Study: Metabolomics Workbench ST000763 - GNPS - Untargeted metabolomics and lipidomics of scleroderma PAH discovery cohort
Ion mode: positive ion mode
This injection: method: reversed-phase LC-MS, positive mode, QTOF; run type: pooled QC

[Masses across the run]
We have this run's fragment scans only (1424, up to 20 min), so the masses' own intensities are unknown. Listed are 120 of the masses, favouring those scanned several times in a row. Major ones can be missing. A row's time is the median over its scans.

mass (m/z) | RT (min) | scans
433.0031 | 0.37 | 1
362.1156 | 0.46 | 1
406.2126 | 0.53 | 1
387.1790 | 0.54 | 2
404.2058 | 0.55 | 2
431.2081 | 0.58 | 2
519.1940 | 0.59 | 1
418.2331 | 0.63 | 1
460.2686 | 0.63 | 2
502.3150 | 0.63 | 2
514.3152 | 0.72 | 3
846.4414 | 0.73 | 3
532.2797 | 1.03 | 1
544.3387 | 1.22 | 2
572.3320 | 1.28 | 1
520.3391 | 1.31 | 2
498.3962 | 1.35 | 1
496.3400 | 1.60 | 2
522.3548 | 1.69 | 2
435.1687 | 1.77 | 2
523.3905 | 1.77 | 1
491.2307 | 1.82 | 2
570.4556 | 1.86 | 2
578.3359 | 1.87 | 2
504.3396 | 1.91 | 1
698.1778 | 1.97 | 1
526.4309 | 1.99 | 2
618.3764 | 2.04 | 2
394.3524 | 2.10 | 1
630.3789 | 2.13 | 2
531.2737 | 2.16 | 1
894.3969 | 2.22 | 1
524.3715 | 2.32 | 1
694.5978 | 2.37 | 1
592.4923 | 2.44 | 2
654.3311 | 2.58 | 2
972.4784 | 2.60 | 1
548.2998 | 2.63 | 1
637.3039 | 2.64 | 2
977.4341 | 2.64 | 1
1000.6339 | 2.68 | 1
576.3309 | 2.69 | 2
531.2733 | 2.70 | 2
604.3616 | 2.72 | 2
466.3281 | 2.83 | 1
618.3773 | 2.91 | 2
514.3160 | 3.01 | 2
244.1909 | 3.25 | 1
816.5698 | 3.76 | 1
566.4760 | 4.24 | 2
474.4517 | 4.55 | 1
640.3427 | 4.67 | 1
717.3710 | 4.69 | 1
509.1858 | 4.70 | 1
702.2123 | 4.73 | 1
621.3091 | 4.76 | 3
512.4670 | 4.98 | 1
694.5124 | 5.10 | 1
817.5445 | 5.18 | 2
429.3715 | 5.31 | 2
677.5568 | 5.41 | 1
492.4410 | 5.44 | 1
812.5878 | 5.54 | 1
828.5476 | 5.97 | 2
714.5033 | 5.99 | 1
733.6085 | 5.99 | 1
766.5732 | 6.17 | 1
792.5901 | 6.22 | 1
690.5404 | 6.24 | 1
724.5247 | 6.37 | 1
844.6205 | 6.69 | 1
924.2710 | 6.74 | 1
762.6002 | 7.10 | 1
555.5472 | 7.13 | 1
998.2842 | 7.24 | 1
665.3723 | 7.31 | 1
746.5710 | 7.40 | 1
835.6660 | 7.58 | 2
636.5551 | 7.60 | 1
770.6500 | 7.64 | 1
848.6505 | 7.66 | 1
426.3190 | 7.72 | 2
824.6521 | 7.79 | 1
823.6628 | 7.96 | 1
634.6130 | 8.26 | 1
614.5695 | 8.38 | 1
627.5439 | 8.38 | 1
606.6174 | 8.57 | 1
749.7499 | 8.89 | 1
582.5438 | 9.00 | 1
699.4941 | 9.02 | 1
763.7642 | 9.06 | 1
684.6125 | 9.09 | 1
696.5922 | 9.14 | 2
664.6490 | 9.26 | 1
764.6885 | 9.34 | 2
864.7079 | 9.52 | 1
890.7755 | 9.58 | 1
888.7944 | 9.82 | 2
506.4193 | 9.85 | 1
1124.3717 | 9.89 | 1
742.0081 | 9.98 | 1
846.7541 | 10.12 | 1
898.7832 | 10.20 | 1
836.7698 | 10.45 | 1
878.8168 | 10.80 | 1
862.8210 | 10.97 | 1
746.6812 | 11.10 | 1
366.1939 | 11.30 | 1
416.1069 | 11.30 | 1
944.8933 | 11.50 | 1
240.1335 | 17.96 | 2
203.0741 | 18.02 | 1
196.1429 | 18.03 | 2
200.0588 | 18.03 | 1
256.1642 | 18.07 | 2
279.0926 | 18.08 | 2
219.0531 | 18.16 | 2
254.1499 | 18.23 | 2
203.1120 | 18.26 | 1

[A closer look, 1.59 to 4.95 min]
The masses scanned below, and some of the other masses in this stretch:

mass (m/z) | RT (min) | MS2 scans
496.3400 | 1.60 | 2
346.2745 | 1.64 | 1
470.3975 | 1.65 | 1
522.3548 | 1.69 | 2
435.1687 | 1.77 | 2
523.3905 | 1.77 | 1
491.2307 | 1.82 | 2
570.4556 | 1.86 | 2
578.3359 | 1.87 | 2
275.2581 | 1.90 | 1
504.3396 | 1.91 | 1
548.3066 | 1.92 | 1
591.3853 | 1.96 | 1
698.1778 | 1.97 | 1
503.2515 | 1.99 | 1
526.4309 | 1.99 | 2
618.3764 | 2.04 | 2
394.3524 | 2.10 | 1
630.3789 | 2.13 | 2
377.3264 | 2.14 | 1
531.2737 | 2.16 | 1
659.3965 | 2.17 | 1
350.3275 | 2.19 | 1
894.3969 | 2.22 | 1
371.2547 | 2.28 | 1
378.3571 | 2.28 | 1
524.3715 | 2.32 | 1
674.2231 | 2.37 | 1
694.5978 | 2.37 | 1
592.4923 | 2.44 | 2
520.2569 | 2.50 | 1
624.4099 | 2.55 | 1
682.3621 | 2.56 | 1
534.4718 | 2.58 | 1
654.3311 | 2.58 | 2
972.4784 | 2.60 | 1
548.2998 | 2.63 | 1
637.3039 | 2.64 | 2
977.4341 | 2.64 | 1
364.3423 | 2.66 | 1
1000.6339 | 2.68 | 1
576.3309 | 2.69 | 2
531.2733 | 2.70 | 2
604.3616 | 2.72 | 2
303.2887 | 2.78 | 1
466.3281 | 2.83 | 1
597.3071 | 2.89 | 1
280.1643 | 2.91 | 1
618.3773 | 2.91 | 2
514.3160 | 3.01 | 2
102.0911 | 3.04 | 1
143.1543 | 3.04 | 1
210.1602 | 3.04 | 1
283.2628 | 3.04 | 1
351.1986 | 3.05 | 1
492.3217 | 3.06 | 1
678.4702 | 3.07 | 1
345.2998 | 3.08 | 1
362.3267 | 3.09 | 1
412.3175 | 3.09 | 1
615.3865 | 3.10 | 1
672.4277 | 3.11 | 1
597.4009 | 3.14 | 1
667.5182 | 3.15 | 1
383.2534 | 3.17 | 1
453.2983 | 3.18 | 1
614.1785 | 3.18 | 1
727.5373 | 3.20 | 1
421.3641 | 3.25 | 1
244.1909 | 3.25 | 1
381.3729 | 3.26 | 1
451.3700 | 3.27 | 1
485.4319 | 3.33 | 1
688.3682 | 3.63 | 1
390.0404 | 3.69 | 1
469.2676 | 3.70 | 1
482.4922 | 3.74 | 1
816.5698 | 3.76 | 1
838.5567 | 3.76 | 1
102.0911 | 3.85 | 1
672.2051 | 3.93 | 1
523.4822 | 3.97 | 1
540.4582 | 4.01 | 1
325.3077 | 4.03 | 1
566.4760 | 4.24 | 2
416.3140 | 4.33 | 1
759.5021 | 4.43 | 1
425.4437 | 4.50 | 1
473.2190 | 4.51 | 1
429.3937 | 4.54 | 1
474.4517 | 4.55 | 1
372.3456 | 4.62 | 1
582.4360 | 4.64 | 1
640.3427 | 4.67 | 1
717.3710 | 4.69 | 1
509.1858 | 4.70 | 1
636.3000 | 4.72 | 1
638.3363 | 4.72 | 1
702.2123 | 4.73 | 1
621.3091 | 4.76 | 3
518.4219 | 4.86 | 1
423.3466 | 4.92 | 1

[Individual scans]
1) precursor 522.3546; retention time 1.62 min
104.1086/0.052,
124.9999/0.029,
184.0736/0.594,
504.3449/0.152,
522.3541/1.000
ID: The ion is C26H53NO7P+. (p = 1.00).
Annotated peaks: 124.9999: C2H6O4P+; 184.0736: C5H15NO4P+; 504.3449: C26H51NO6P+ (loss of H2O); 522.3541: precursor

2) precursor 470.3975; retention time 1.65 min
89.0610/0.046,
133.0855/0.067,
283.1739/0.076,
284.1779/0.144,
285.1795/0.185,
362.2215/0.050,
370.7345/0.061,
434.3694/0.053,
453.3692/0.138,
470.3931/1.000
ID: Best ion formula, uncertain: C24H54NO7+. The selected precursor is its M+2 isotope peak.

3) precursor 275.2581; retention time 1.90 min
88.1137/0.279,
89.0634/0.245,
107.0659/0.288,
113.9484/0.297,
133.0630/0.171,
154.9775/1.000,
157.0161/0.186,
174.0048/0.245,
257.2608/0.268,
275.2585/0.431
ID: Best ion formula, uncertain: C16H35O3+. This spectrum alone may not be enough to confirm it. Some main peaks are unassigned, so the spectrum may be mixed.

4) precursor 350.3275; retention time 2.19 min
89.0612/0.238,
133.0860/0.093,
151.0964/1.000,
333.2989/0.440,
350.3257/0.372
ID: [M+NH4]+ of C19H40O4; a weak lead is 2-[2-(2-tridecoxyethoxy)ethoxy]ethanol, CCCCCCCCCCCCCOCCOCCOCCO or something close to it. (p = 0.51).
Annotated peaks: 151.0964: C6H15O4+ (loss of C13H29N); 333.2989: C19H41O4+ (loss of NH3); 350.3257: precursor

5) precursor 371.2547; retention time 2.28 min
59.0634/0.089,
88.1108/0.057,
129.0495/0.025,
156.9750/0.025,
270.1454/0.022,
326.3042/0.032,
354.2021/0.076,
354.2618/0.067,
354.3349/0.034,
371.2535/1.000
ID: Appears at about the same time as scan 4, and the two masses fit one molecule, C19H40O4, as [M+NH4]+ there and [M+K]+ here. So this ion is probably C19H40KO4+.

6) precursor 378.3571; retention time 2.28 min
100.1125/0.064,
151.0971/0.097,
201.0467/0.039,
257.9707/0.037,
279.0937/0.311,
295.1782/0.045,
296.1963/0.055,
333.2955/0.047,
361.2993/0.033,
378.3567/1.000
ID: Fragments with one fitting formula: 100.1125 C6H14N+. No confident formula. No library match.

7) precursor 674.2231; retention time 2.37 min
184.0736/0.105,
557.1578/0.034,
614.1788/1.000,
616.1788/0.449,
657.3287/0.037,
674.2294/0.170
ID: Ranked ion formulas (unconfirmed): C36H36NO12+ 0.38. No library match.

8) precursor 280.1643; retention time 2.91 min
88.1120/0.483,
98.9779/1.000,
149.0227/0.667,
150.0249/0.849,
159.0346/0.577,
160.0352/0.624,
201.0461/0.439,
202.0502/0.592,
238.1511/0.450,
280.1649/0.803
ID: Fragments with one fitting formula: 88.1120 C5H14N+. No confident formula. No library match.

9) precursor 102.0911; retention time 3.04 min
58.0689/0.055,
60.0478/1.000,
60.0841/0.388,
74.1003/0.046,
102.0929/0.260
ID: Best ion formula, uncertain: C5H12NO+.

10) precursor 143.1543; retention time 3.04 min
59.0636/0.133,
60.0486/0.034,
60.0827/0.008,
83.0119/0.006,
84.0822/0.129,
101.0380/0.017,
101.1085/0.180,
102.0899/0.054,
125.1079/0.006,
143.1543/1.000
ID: Best ion formula, uncertain: C8H19N2+. This spectrum alone may not be enough to confirm it.

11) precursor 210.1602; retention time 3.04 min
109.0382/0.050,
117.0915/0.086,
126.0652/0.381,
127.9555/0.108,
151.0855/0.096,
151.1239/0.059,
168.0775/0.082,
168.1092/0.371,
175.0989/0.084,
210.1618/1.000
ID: Fragments with one fitting formula: 151.1239 C9H15N2+. No confident formula. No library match.

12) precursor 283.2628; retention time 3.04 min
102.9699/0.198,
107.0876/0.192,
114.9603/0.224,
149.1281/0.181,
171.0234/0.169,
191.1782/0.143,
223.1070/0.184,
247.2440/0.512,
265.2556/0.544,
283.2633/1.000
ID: The ion is C18H35O2+. May be an in-source fragment.

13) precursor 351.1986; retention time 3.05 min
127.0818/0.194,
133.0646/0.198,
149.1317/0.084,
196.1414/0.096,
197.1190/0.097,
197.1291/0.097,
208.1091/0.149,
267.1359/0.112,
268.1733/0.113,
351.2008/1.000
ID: Fragments with one fitting formula: 149.1317 C11H17+. No confident formula. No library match.

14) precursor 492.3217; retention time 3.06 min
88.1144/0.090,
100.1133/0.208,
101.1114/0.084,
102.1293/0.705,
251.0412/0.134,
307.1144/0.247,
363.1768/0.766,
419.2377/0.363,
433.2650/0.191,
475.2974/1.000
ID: Best ion formula, uncertain: C28H47NO4P+. This scan alone may not settle the call.

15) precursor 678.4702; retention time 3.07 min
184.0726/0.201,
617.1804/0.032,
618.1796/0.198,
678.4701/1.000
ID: A weak lead: PC 27:1;O, C35H68NO9P, [M+H]+.

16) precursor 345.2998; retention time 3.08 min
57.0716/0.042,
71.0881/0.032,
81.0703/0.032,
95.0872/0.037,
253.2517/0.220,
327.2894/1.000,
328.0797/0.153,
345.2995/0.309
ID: A weak lead: MG 17:0, C20H40O4, [M+H]+. (p = 0.62).
Annotated peaks: 253.2517: C17H33O+ (loss of C3H8O3); 327.2894: C20H39O3+ (loss of H2O); 345.2995: precursor

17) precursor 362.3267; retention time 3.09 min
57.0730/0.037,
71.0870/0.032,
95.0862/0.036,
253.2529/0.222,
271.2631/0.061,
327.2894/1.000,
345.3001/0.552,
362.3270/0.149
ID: Appears at about the same time as scan 16, and the two masses fit one molecule, C20H40O4, as [M+H]+ there and [M+NH4]+ here. Probably MG 17:0, C20H40O4, as [M+NH4]+. (p = 0.83).
Annotated peaks: 253.2529: C17H33O+; 271.2631: C17H35O2+ (loss of C3H9NO2); 327.2894: C20H39O3+ (loss of H2O + NH3); 345.3001: C20H41O4+ (loss of NH3); 362.3270: precursor

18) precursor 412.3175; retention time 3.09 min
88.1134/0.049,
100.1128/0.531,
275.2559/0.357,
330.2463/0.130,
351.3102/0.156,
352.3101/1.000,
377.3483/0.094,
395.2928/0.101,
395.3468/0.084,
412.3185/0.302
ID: Precursor loses NH3 to 395.2928. Ranked ion formulas (unconfirmed): C22H42N3O4+ 0.63. If right, neutral C22H41N3O4, [M+H]+. Assuming C22H42N3O4+: assigned ions: 395.2928 C22H39N2O4+, 100.1128 C6H14N+. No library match.

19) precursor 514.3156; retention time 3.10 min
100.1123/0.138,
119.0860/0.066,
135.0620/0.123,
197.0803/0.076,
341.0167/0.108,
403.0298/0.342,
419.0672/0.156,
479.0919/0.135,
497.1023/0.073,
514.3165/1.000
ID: Fragments with one fitting formula: 119.0860 C9H11+, 100.1123 C6H14N+. No confident formula. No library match.

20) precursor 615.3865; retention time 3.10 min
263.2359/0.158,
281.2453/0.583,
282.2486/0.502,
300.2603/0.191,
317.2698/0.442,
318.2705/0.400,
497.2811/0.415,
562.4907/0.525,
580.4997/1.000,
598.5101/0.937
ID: The ion is C34H56NaO8+. This ion alone may not settle the call.

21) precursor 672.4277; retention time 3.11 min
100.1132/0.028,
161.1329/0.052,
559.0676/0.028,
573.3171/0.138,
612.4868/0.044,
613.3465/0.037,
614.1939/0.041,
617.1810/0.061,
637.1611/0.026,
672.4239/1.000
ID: Fragments with one fitting formula: 161.1329 C12H17+. No confident formula. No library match.

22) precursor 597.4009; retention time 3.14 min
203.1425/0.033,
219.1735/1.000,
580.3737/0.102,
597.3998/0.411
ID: Precursor loses NH3 to 580.3737. Ranked ion formulas (unconfirmed): C34H53N4O5+ 0.35. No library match.

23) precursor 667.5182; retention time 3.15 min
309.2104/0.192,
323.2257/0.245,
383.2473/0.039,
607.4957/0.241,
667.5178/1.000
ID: Precursor loses C2H4O2 to 607.4957. Ranked ion formulas (unconfirmed): C36H77O6P2+ 0.67; C45H67N2O2+ 0.13. If right, neutral C36H76O6P2, [M+H]+. Assuming C36H77O6P2+: fragment formulas: 607.4957 C34H73O4P2+, 383.2473 C18H41O4P2+. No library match.

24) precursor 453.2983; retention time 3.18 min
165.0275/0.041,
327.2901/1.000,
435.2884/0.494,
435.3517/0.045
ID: Best ion formula, uncertain: C22H46O7P+. This scan alone may not settle the call. (p = 0.72).
Annotated peaks: 327.2901: C20H39O3+ (loss of C2H7O4P); 435.2884: C22H44O6P+ (loss of H2O)

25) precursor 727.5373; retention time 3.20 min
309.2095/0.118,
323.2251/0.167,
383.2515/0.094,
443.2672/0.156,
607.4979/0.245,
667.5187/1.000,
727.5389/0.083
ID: Precursor loses C2H4O2 to 667.5187. Ranked ion formulas (unconfirmed): C40H76N2O7P+ 0.35; C38H81O8P2+ 0.13. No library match.

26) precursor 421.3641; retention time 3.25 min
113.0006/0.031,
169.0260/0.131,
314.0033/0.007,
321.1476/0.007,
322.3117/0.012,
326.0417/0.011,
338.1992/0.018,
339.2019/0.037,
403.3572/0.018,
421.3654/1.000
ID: The ion is C25H50NaO3+. This ion alone may not settle the call.

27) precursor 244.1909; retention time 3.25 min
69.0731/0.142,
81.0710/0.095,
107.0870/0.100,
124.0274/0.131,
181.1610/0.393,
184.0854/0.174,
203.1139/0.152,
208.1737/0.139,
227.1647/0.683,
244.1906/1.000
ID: The ion is C13H26NO3+.

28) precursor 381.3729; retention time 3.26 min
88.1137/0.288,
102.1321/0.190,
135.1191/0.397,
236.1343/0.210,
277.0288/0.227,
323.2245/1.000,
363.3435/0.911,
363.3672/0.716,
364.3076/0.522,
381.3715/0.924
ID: Best ion formula, uncertain: C25H49O2+. This scan alone may not settle the call.

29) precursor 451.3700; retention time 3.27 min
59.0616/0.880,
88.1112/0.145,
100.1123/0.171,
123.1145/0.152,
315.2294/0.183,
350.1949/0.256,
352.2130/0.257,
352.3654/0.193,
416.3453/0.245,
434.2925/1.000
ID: Fragments with one fitting formula: 100.1123 C6H14N+, 88.1112 C5H14N+. No confident formula. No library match.

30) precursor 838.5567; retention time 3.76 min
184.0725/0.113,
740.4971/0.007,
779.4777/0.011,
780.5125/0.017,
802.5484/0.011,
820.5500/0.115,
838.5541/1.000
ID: Best ion formula, uncertain: C46H81NO10P+. (p = 0.51).
Annotated peaks: 184.0725: C5H15NO4P+; 820.5500: C46H79NO9P+ (loss of H2O); 838.5541: precursor

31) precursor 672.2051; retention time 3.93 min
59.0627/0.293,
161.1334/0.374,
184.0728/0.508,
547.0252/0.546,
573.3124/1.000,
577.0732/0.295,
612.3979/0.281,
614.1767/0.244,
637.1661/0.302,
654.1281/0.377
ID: Fragments with one fitting formula: 161.1334 C12H17+. No confident formula. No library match.

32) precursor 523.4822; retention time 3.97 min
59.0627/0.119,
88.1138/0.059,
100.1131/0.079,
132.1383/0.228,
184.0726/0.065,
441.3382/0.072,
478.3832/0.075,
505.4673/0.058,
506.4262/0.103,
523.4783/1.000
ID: Fragments with one fitting formula: 132.1383 C7H18NO+. No confident formula. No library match.

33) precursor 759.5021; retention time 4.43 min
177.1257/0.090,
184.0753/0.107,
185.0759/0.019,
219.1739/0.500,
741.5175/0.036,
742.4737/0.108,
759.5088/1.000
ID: C43H68N4NaO6+ fits the precursor's mass; [M+Na]+ of C43H68N4O6. Structure not assigned.
Annotated peaks: 177.1257: C10H18NaO+; 184.0753: C12H10NO+; 219.1739: C15H23O+; 742.4737: C43H65N3NaO6+ (loss of NH3); 759.5088: precursor

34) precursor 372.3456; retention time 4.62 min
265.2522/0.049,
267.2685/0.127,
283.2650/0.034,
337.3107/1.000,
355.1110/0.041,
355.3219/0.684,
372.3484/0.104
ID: The ion is C22H46NO3+. (p = 0.97).
Annotated peaks: 267.2685: C18H35O+ (loss of C4H11NO2); 337.3107: C22H41O2+ (loss of H2O + NH3); 355.3219: C22H43O3+ (loss of NH3); 372.3484: precursor

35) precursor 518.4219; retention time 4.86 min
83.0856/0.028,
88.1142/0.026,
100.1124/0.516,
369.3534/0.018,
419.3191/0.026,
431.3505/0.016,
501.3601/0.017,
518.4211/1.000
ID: Fragments with one fitting formula: 100.1124 C6H14N+, 83.0856 C6H11+. Ranked ion formulas (unconfirmed): C32H56NO4+ 0.39. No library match.

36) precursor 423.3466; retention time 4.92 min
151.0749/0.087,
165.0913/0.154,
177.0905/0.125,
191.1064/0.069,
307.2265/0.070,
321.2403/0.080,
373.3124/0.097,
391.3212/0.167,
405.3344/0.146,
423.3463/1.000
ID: Best ion formula, uncertain: C26H47O4+. (p = 0.69).
Annotated peaks: 151.0749: C9H11O2+; 165.0913: C10H13O2+; 177.0905: C11H13O2+; 191.1064: C12H15O2+; 307.2265: C19H31O3+ (loss of C7H16O); 373.3124: C25H41O2+; 391.3212: C25H43O3+ (loss of CH4O); 405.3344: C26H45O3+ (loss of H2O); 423.3463: precursor

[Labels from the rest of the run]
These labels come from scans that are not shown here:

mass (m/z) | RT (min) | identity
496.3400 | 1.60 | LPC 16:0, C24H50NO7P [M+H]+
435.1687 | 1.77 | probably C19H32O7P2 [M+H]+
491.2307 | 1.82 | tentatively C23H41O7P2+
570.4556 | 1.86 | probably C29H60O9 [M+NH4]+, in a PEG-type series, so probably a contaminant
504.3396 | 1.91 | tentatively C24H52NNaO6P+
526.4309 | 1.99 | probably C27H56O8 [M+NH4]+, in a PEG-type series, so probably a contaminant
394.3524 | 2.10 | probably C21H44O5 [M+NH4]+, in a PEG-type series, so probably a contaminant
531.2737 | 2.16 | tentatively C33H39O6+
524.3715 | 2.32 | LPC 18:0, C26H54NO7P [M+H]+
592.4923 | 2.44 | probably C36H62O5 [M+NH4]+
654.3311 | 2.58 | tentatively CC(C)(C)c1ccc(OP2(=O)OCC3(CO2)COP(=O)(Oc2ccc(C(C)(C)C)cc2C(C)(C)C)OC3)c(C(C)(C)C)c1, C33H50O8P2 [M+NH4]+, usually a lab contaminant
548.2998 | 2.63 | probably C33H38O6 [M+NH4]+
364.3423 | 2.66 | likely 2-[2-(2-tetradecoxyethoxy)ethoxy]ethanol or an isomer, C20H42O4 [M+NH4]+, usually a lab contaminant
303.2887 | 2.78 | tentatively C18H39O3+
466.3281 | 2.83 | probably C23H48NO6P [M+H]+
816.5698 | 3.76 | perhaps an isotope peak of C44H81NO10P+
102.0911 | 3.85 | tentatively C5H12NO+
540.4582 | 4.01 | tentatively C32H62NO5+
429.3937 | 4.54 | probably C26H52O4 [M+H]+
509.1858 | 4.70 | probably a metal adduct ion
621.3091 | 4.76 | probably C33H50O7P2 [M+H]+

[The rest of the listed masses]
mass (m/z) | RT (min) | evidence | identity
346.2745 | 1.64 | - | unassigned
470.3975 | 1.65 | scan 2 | perhaps an isotope peak of C24H54NO7+
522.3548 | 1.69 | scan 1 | C26H53NO7P+
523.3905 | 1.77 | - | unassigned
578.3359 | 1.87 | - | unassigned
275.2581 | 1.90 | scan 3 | tentatively C16H35O3+ (the spectrum may be mixed)
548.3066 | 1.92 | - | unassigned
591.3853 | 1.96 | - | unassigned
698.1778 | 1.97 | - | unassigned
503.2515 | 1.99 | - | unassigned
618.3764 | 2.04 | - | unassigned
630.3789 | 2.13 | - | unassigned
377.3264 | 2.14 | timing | probably [M+H]+ of the molecule that gives 394.3524 (C21H44O5), in a PEG-type series, so probably a contaminant
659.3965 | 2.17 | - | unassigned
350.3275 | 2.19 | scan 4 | tentatively 2-[2-(2-tridecoxyethoxy)ethoxy]ethanol or an isomer, C19H40O4 [M+NH4]+, usually a lab contaminant
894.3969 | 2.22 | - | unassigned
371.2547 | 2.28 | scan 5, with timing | probably [M+K]+ of the molecule that gives 350.3275 (tentatively 2-[2-(2-tridecoxyethoxy)ethoxy]ethanol or an isomer), usually a lab contaminant
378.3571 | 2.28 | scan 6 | unassigned
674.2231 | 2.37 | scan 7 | unassigned
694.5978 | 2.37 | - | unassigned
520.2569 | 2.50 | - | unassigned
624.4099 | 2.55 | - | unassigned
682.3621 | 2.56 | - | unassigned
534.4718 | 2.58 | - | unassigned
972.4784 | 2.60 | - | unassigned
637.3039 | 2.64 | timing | probably [M+H]+ of the molecule that gives 654.3311 (C33H50O8P2), usually a lab contaminant
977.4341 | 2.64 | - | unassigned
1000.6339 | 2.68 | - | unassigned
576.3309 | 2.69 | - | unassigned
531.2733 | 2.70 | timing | probably [M+H]+ of the molecule that gives 548.2998 (C33H38O6)
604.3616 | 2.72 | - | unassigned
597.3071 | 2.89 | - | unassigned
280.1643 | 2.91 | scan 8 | unassigned
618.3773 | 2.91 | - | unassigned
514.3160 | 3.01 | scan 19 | unassigned
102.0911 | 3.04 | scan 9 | tentatively C5H12NO+
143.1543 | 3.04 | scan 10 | tentatively C8H19N2+
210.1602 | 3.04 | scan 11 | unassigned
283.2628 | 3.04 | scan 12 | probably C18H35O2+
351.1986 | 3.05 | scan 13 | unassigned
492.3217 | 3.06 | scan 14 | tentatively C28H47NO4P+
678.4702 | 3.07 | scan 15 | tentatively PC 27:1;O, C35H68NO9P [M+H]+
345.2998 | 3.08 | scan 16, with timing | probably [M+H]+ of the molecule that gives 362.3267 (likely MG 17:0)
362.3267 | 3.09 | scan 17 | likely MG 17:0, C20H40O4 [M+NH4]+
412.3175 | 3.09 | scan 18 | unassigned
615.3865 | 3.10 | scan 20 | probably C34H56NaO8+
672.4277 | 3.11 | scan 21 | unassigned
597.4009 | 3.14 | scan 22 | unassigned
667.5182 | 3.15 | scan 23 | unassigned
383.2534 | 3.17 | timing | probably [M+K]+ of the molecule that gives 362.3267 (likely MG 17:0)
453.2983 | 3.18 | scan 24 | tentatively C22H46O7P+
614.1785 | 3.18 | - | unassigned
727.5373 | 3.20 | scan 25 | unassigned
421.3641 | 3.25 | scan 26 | probably C25H50NaO3+
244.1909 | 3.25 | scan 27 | probably C13H26NO3+
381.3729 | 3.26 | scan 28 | tentatively C25H49O2+
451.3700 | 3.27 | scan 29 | unassigned
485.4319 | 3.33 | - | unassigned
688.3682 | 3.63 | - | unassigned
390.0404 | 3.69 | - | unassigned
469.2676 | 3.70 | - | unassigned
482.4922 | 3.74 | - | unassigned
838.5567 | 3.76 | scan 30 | tentatively C46H81NO10P+
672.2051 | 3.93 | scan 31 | unassigned
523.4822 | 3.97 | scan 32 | unassigned
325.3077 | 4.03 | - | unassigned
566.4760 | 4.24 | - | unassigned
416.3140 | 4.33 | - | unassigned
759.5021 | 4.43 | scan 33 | probably C43H68N4O6 [M+Na]+
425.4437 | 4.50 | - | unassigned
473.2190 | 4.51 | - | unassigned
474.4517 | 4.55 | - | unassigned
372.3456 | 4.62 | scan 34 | C22H46NO3+
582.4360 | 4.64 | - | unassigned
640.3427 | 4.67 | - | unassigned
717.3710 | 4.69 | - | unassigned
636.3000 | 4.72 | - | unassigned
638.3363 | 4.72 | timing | probably [M+NH4]+ of the molecule that gives 621.3091 (C33H50O7P2)
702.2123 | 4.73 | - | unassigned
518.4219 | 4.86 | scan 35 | unassigned
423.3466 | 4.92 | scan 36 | tentatively C26H47O4+

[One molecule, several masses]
- At 2.10 min, 2 masses probably come from one molecule, C21H44O5, in a PEG-type series, so probably a contaminant: 394.3524 [M+NH4]+ and 377.3264 [M+H]+.
- At 2.19 min, 2 masses probably come from one molecule, tentatively 2-[2-(2-tridecoxyethoxy)ethoxy]ethanol or an isomer (C19H40O4), usually a lab contaminant: 350.3275 [M+NH4]+ and 371.2547 [M+K]+.
- At 2.58 min, 2 masses probably come from one molecule, tentatively CC(C)(C)c1ccc(OP2(=O)OCC3(CO2)COP(=O)(Oc2ccc(C(C)(C)C)cc2C(C)(C)C)OC3)c(C(C)(C)C)c1 (C33H50O8P2), usually a lab contaminant: 654.3311 [M+NH4]+ and 637.3039 [M+H]+.
- At 2.63 min, 2 masses probably come from one molecule, C33H38O6: 548.2998 [M+NH4]+ and 531.2733 [M+H]+.
- At 3.09 min, 3 masses probably come from one molecule, likely MG 17:0 (C20H40O4): 362.3267 [M+NH4]+, 345.2998 [M+H]+ and 383.2534 [M+K]+.
- At 4.76 min, 2 masses probably come from one molecule, C33H50O7P2: 621.3091 [M+H]+ and 638.3363 [M+NH4]+.